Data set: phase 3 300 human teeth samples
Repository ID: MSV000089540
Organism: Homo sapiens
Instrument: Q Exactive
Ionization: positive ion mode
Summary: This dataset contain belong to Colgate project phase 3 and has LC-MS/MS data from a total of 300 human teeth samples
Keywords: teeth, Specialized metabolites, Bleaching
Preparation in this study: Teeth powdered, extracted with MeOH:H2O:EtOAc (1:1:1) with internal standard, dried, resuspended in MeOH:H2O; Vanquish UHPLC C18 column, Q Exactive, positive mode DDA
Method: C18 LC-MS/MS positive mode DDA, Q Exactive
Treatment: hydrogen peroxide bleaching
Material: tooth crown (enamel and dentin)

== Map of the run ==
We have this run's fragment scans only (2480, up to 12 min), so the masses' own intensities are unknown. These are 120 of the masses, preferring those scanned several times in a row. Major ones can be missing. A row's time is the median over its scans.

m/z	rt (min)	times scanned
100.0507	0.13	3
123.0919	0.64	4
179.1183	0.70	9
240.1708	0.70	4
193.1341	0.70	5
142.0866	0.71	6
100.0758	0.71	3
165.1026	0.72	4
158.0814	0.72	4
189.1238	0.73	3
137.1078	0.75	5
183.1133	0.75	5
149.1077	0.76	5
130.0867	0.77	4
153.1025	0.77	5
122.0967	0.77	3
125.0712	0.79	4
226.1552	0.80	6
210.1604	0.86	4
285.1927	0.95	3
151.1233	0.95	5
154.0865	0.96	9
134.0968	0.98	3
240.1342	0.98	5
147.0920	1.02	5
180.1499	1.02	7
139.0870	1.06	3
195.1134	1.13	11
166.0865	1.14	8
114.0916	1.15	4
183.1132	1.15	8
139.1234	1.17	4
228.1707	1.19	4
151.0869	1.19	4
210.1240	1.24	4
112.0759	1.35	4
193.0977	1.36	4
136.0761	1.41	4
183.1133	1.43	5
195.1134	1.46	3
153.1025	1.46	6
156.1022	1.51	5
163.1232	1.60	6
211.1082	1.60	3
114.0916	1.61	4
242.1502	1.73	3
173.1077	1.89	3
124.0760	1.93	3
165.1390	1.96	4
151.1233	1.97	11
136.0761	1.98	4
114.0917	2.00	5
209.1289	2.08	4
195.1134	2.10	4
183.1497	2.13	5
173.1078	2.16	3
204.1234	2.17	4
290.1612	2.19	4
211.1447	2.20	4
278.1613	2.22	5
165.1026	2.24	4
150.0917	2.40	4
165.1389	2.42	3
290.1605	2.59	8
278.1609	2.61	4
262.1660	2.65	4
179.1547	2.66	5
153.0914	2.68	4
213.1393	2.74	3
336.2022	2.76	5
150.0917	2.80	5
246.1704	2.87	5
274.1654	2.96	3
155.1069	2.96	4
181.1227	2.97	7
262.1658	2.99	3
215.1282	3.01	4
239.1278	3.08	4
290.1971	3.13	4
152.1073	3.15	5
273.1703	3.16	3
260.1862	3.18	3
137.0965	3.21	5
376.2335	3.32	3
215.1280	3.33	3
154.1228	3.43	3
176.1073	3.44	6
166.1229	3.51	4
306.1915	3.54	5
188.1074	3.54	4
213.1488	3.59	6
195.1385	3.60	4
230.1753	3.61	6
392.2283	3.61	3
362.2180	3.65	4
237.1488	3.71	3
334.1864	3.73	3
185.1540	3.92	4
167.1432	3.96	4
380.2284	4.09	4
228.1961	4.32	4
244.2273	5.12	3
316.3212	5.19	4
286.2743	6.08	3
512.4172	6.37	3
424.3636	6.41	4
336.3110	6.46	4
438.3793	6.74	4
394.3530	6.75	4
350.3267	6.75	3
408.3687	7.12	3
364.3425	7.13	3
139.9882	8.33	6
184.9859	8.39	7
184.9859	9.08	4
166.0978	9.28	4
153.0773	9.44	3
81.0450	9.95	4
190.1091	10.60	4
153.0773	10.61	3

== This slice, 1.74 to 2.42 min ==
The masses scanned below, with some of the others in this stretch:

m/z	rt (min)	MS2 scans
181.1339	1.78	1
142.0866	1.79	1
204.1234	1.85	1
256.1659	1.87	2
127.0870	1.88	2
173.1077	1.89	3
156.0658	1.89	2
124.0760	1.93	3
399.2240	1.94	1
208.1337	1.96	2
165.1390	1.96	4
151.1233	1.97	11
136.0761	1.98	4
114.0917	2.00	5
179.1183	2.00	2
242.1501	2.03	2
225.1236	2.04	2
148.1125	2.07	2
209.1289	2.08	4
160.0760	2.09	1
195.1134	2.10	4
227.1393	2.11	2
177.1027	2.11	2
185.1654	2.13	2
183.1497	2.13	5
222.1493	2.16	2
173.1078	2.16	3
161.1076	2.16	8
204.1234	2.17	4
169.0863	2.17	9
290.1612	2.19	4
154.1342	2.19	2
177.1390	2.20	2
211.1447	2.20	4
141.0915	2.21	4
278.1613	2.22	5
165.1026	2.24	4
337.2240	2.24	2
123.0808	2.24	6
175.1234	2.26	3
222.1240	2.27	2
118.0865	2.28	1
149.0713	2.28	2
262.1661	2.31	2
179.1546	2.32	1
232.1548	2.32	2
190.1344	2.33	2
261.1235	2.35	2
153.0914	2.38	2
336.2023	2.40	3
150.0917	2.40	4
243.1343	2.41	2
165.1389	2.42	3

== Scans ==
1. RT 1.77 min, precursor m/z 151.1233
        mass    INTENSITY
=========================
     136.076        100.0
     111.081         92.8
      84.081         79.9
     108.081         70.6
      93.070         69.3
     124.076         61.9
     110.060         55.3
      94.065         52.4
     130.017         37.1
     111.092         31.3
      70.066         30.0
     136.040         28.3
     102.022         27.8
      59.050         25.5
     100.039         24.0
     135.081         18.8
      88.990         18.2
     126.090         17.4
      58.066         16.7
Best ion formula, uncertain: C9H15N2+. A better scan would help confirm this. Some main peaks are unassigned, so the spectrum may be mixed.

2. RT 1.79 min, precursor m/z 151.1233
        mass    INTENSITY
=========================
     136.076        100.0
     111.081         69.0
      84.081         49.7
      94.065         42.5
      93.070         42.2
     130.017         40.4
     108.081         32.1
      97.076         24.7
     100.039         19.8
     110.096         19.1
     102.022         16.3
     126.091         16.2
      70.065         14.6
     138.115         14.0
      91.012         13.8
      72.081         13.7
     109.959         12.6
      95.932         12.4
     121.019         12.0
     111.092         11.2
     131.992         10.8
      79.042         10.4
Best ion formula, uncertain: C9H15N2+. Some main peaks are unassigned, so the spectrum may be mixed.

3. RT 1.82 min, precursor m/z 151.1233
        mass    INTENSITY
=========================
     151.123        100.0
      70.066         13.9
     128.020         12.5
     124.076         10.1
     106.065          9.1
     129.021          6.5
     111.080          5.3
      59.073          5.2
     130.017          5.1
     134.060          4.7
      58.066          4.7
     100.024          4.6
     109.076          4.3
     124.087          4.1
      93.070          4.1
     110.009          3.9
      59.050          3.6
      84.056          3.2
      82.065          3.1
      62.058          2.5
Best ion formula, uncertain: C9H15N2+.

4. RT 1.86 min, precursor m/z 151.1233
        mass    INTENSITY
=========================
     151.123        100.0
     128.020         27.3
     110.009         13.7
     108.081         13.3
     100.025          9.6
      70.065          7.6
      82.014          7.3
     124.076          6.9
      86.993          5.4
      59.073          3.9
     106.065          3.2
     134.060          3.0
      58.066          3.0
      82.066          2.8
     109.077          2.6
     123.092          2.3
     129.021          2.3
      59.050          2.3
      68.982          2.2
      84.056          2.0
Best ion formula, uncertain: C9H15N2+. A better scan would help confirm this.

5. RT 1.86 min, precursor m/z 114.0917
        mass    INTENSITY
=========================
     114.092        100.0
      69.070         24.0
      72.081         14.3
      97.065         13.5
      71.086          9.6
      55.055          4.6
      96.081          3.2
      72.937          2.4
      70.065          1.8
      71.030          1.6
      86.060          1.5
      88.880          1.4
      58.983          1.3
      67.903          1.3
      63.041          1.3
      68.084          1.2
Ion formula C6H12NO+; adduct and structure open.
Fragment ions: m/z 55.055 C4H7+; m/z 69.070 C5H9+; m/z 70.065 C4H8N+; m/z 71.086 C5H11+; m/z 72.081 C4H10N+; m/z 86.060 C4H8NO+; m/z 96.081 C6H10N+; m/z 97.065 C6H9O+; m/z 114.092 C6H12NO+ precursor

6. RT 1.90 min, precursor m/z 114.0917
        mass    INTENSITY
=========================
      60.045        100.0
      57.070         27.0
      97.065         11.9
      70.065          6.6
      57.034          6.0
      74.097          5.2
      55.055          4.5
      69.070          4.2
Likely formula C6H11NO ([M+H]+, ion C6H12NO+).
Fragment ions: m/z 55.055 C4H7+; m/z 57.034 C3H5O+; m/z 57.070 C4H9+; m/z 60.045 C2H6NO+; m/z 69.070 C5H9+; m/z 70.065 C4H8N+; m/z 97.065 C6H9O+

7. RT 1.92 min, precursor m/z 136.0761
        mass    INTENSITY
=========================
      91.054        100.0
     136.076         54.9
Ion formula C8H10NO+; adduct and structure open. Class: Benzene and substituted derivatives. May be an in-source fragment.
Fragment ions: m/z 91.054 C7H7+; m/z 136.076 C8H10NO+ precursor

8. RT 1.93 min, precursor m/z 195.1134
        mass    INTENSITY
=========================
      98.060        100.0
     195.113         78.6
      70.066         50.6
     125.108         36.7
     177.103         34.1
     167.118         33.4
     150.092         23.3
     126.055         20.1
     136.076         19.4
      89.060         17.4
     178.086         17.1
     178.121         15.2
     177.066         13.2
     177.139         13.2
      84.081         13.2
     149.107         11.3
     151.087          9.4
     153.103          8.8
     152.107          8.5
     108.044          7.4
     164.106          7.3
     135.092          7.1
Ion formula C10H15N2O2+; adduct and structure open.
Fragment ions: m/z 70.066 C4H8N+; m/z 84.081 C5H10N+; m/z 98.060 C5H8NO+; m/z 108.044 C6H6NO+; m/z 125.108 C7H13N2+; m/z 126.055 C6H8NO2+; m/z 135.092 C8H11N2+; m/z 136.076 C8H10NO+; m/z 149.107 C9H13N2+; m/z 150.092 C9H12NO+; m/z 151.087 C8H11N2O+; m/z 152.107 C9H14NO+; m/z 153.103 C8H13N2O+; m/z 167.118 C9H15N2O+; m/z 177.103 C10H13N2O+; m/z 178.086 C10H12NO2+; m/z 195.113 C10H15N2O2+ precursor

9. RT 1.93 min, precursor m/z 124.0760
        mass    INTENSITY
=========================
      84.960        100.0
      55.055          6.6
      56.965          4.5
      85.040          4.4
Best ion formula, uncertain: C7H10NO+. A better scan would help confirm this. Some main peaks are unassigned, so the spectrum may be mixed.

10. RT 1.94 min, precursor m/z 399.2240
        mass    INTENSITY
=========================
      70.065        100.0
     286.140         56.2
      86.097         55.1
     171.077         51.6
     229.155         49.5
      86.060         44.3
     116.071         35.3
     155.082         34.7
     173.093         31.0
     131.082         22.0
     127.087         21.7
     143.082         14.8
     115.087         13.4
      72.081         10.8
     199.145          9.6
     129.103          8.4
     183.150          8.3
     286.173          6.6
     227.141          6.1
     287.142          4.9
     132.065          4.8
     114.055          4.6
Likely formula C18H30N4O6 ([M+H]+, ion C18H31N4O6+).
Fragment ions: m/z 70.065 C4H8N+; m/z 72.081 C4H10N+; m/z 86.060 C4H8NO+; m/z 86.097 C5H12N+; m/z 114.055 C5H8NO2+; m/z 115.087 C5H11N2O+; m/z 116.071 C5H10NO2+; m/z 127.087 C6H11N2O+; m/z 129.103 C6H13N2O+; m/z 131.082 C5H11N2O2+; m/z 132.065 C5H10NO3+; m/z 143.082 C6H11N2O2+; m/z 155.082 C7H11N2O2+; m/z 171.077 C7H11N2O3+; m/z 173.093 C7H13N2O3+; m/z 183.150 C10H19N2O+; m/z 199.145 C10H19N2O2+; m/z 229.155 C11H21N2O3+; m/z 286.140 C12H20N3O5+

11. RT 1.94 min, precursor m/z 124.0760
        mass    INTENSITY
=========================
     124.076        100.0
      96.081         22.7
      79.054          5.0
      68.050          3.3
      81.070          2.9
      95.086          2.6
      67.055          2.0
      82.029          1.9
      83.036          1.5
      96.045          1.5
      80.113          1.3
Ion formula C7H10NO+; adduct and structure open.
Fragment ions: m/z 67.055 C5H7+; m/z 68.050 C4H6N+; m/z 79.054 C6H7+; m/z 81.070 C6H9+; m/z 82.029 C4H4NO+; m/z 96.045 C5H6NO+; m/z 96.081 C6H10N+; m/z 124.076 C7H10NO+ precursor

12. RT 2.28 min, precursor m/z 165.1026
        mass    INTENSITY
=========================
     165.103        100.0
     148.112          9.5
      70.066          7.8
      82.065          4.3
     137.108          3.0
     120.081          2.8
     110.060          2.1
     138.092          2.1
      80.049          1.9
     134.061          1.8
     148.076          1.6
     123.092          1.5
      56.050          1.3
Best ion formula, uncertain: C9H13N2O+.
Fragment ions: m/z 56.050 C3H6N+; m/z 70.066 C4H8N+; m/z 80.049 C5H6N+; m/z 82.065 C5H8N+; m/z 110.060 C6H8NO+; m/z 120.081 C8H10N+; m/z 134.061 C8H8NO+; m/z 137.108 C8H13N2+; m/z 138.092 C8H12NO+; m/z 148.076 C9H10NO+; m/z 165.103 C9H13N2O+ precursor

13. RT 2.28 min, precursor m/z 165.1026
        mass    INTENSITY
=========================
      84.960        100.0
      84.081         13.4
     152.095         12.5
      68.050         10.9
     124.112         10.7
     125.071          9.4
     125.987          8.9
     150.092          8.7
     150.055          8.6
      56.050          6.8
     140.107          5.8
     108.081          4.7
Best ion formula, uncertain: C9H13N2O+. A better scan would help confirm this. Some main peaks are unassigned, so the spectrum may be mixed.

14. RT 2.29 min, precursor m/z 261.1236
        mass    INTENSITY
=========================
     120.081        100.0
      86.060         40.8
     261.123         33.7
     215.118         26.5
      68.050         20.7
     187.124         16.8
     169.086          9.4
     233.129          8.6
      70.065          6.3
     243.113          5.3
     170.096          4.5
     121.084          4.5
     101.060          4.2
[M+H]+ of C14H16N2O3; probably cyclo(-L-Phe-D-6-Hyp), O=C1C(Cc2ccccc2)N=C(O)C2(O)CCCN12 or a near isomer.
Ranked candidates for C14H16N2O3 [M+H]+: cyclo(-L-Phe-D-6-Hyp), O=C1C(Cc2ccccc2)N=C(O)C2(O)CCCN12 0.15; cyclo(Phe-4-Hyp), O=C1C(Cc2ccccc2)N=C(O)C2CC(O)CN12 0.15; 3S-hydroxylcyclo(S-Pro-S-Phe), O=C1NC(Cc2ccccc2)C(=O)N2C(O)CCC12 0.08; not listed 0.62
Fragment ions: m/z 68.050 C4H6N+; m/z 70.065 C4H8N+; m/z 86.060 C4H8NO+; m/z 101.060 C5H9O2+; m/z 120.081 C8H10N+; m/z 169.086 C9H13O3+; m/z 170.096 C12H12N+; m/z 187.124 C12H15N2+; m/z 215.118 C13H15N2O+; m/z 233.129 C13H17N2O2+; m/z 243.113 C14H15N2O2+; m/z 261.123 C14H17N2O3+ precursor

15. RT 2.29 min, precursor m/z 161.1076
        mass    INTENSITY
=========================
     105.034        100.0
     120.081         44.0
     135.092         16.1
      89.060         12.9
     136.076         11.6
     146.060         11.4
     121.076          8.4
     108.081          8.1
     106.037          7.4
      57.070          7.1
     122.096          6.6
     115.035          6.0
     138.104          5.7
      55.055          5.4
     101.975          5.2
Best ion formula, uncertain: C10H13N2+. Some main peaks are unassigned, so the spectrum may be mixed.

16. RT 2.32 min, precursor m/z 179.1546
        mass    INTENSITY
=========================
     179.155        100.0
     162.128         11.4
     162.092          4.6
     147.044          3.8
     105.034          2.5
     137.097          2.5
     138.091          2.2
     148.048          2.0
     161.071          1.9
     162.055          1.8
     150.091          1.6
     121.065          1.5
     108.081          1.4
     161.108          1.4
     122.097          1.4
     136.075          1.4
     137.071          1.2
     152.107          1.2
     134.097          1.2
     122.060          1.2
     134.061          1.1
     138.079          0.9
Best ion formula, uncertain: C11H19N2+.

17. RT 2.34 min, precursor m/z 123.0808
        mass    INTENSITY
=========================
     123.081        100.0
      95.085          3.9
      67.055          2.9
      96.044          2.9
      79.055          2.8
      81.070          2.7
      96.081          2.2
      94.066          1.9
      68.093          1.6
Likely formula C8H10O ([M+H]+, ion C8H11O+).
Ranked candidates for C8H10O [M+H]+: 2-Phenylethanol, OCCc1ccccc1 0.07; 2-Methylbenzyl alcohol, Cc1ccccc1CO 0.04; 2,6-Xylenol, Cc1cccc(C)c1O 0.04; 1-Phenylethanol, CC(O)c1ccccc1 0.03; not listed 0.82
Fragment ions: m/z 67.055 C5H7+; m/z 79.055 C6H7+; m/z 81.070 C6H9+; m/z 95.085 C7H11+

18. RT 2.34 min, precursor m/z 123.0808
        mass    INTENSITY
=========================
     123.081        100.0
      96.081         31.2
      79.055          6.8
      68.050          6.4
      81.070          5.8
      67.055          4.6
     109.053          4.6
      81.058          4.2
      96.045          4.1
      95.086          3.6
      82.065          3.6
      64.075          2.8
Likely formula C8H10O ([M+H]+, ion C8H11O+).

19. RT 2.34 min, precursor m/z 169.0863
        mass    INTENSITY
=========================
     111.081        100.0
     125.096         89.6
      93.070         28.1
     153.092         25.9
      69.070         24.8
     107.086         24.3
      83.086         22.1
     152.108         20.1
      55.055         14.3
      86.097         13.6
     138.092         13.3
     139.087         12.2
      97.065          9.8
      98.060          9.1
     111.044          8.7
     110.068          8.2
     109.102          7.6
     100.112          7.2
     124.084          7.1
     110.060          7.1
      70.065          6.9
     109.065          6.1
Losses from the precursor: CO2 to 125.096, C3H2O3 to 83.086. By mass alone: 153.092 C9H13O2+, 139.087 C7H11N2O+, 125.096 C8H13O+, 111.081 C7H11O+, 111.044 C6H7O2+, 110.060 C6H8NO+, 109.102 C8H13+, 109.065 C7H9O+, 107.086 C8H11+, 98.060 C5H8NO+, 97.065 C6H9O+, 93.070 C7H9+, 83.086 C6H11+, 69.070 C5H9+, 55.055 C4H7+. Formula: undetermined. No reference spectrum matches.

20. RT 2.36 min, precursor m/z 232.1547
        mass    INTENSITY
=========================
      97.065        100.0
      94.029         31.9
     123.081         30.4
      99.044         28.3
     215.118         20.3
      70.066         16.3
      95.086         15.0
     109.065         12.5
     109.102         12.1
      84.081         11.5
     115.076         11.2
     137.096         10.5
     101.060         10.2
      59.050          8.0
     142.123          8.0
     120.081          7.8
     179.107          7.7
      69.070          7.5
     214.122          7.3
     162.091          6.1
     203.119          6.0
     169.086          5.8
Formula candidates: C11H22NO4+ 0.80. Under C11H22NO4+: peaks explained: 179.107 C11H15O2+, 169.086 C9H13O3+, 162.091 C10H12NO+, 142.123 C8H16NO+, 137.096 C9H13O+, 120.081 C8H10N+, 115.076 C6H11O2+, 109.102 C8H13+, 109.065 C7H9O+, 101.060 C5H9O2+, 99.044 C5H7O2+, 97.065 C6H9O+, 95.086 C7H11+, 94.029 C5H4NO+, 84.081 C5H10N+, 70.066 C4H8N+, 69.070 C5H9+, 59.050 C3H7O+. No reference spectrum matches.

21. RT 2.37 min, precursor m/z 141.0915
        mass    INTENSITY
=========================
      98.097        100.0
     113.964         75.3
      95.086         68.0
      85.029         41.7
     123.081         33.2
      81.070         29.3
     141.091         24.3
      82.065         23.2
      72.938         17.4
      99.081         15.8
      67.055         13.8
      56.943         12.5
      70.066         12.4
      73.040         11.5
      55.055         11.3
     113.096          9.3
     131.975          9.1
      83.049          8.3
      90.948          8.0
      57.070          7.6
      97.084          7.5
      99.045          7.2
Losses from the precursor: C2H2O to 99.081, CH2O2 to 95.086, C4H8 to 85.029, C2H4O2 to 81.070. By mass alone: 113.096 C7H13O+, 99.081 C6H11O+, 99.045 C5H7O2+, 95.086 C7H11+, 85.029 C4H5O2+, 83.049 C5H7O+, 82.065 C5H8N+, 81.070 C6H9+, 73.040 C2H5N2O+, 70.066 C4H8N+, 67.055 C5H7+, 57.070 C4H9+, 55.055 C4H7+. Formula: undetermined. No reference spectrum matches.

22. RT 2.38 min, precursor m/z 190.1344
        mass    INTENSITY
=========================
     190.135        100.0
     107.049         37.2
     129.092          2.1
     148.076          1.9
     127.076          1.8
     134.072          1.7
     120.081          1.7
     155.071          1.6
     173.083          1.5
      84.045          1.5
Formula: undetermined. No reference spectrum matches.

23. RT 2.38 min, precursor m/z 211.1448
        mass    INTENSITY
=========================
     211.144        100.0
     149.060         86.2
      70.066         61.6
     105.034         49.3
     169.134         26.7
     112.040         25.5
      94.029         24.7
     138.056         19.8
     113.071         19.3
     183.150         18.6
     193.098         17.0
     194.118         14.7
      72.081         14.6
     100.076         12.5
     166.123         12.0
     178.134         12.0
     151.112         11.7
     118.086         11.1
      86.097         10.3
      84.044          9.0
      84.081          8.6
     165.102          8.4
Best ion formula, uncertain: C11H19N2O2+.
Fragment ions: m/z 70.066 C4H8N+; m/z 72.081 C4H10N+; m/z 84.044 C4H6NO+; m/z 84.081 C5H10N+; m/z 86.097 C5H12N+; m/z 94.029 C5H4NO+; m/z 100.076 C5H10NO+; m/z 105.034 C7H5O+; m/z 112.040 C5H6NO2+; m/z 113.071 C5H9N2O+; m/z 118.086 C5H12NO2+; m/z 138.056 C7H8NO2+; m/z 151.112 C10H15O+; m/z 165.102 C9H13N2O+; m/z 166.123 C10H16NO+; m/z 169.134 C9H17N2O+; m/z 183.150 C10H19N2O+; m/z 194.118 C11H16NO2+; m/z 211.144 C11H19N2O2+ precursor

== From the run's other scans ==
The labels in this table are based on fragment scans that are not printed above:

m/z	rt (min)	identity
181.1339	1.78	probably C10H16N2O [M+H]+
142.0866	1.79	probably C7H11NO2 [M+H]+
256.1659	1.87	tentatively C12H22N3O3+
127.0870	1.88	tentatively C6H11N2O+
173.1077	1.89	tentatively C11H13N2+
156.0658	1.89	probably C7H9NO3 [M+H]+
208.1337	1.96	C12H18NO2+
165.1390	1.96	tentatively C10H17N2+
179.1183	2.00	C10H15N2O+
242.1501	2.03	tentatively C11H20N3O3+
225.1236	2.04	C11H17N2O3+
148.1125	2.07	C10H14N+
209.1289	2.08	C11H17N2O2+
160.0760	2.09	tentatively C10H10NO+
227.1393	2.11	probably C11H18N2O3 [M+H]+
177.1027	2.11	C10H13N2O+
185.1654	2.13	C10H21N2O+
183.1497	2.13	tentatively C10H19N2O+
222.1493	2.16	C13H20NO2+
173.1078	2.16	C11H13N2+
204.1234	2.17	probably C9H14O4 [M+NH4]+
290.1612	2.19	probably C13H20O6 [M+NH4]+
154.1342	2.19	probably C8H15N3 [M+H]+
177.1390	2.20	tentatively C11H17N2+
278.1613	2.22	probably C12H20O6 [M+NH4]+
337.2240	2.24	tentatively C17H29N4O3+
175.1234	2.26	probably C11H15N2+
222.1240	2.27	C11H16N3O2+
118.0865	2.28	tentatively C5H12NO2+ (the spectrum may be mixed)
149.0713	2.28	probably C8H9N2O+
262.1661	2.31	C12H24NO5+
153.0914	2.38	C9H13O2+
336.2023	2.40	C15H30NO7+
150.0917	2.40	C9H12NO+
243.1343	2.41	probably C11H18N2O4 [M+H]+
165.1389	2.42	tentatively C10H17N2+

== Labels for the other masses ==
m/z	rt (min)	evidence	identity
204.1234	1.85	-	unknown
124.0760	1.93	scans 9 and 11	tentatively C7H10NO+ (the spectrum may be mixed)
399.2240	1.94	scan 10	probably C18H30N4O6 [M+H]+
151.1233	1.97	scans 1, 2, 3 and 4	tentatively C9H15N2+ (the spectrum may be mixed)
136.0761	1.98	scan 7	C8H10NO+
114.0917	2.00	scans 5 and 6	probably C6H11NO [M+H]+
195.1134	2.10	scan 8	C10H15N2O2+
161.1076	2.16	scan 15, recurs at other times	tentatively C10H13N2+ (the spectrum may be mixed) (perhaps background, or a peak's tail)
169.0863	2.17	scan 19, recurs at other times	unknown (perhaps background, or a peak's tail)
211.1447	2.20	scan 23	tentatively C11H19N2O2+
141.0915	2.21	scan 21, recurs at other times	unknown (perhaps background, or a peak's tail)
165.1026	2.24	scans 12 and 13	tentatively C9H13N2O+
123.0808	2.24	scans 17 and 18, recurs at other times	probably C8H10O [M+H]+ (perhaps background, or a peak's tail)
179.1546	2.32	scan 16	tentatively C11H19N2+
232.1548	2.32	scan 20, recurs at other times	unknown (perhaps background, or a peak's tail)
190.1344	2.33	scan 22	unknown
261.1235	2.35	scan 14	likely cyclo(-L-Phe-D-6-Hyp) or an isomer, C14H16N2O3 [M+H]+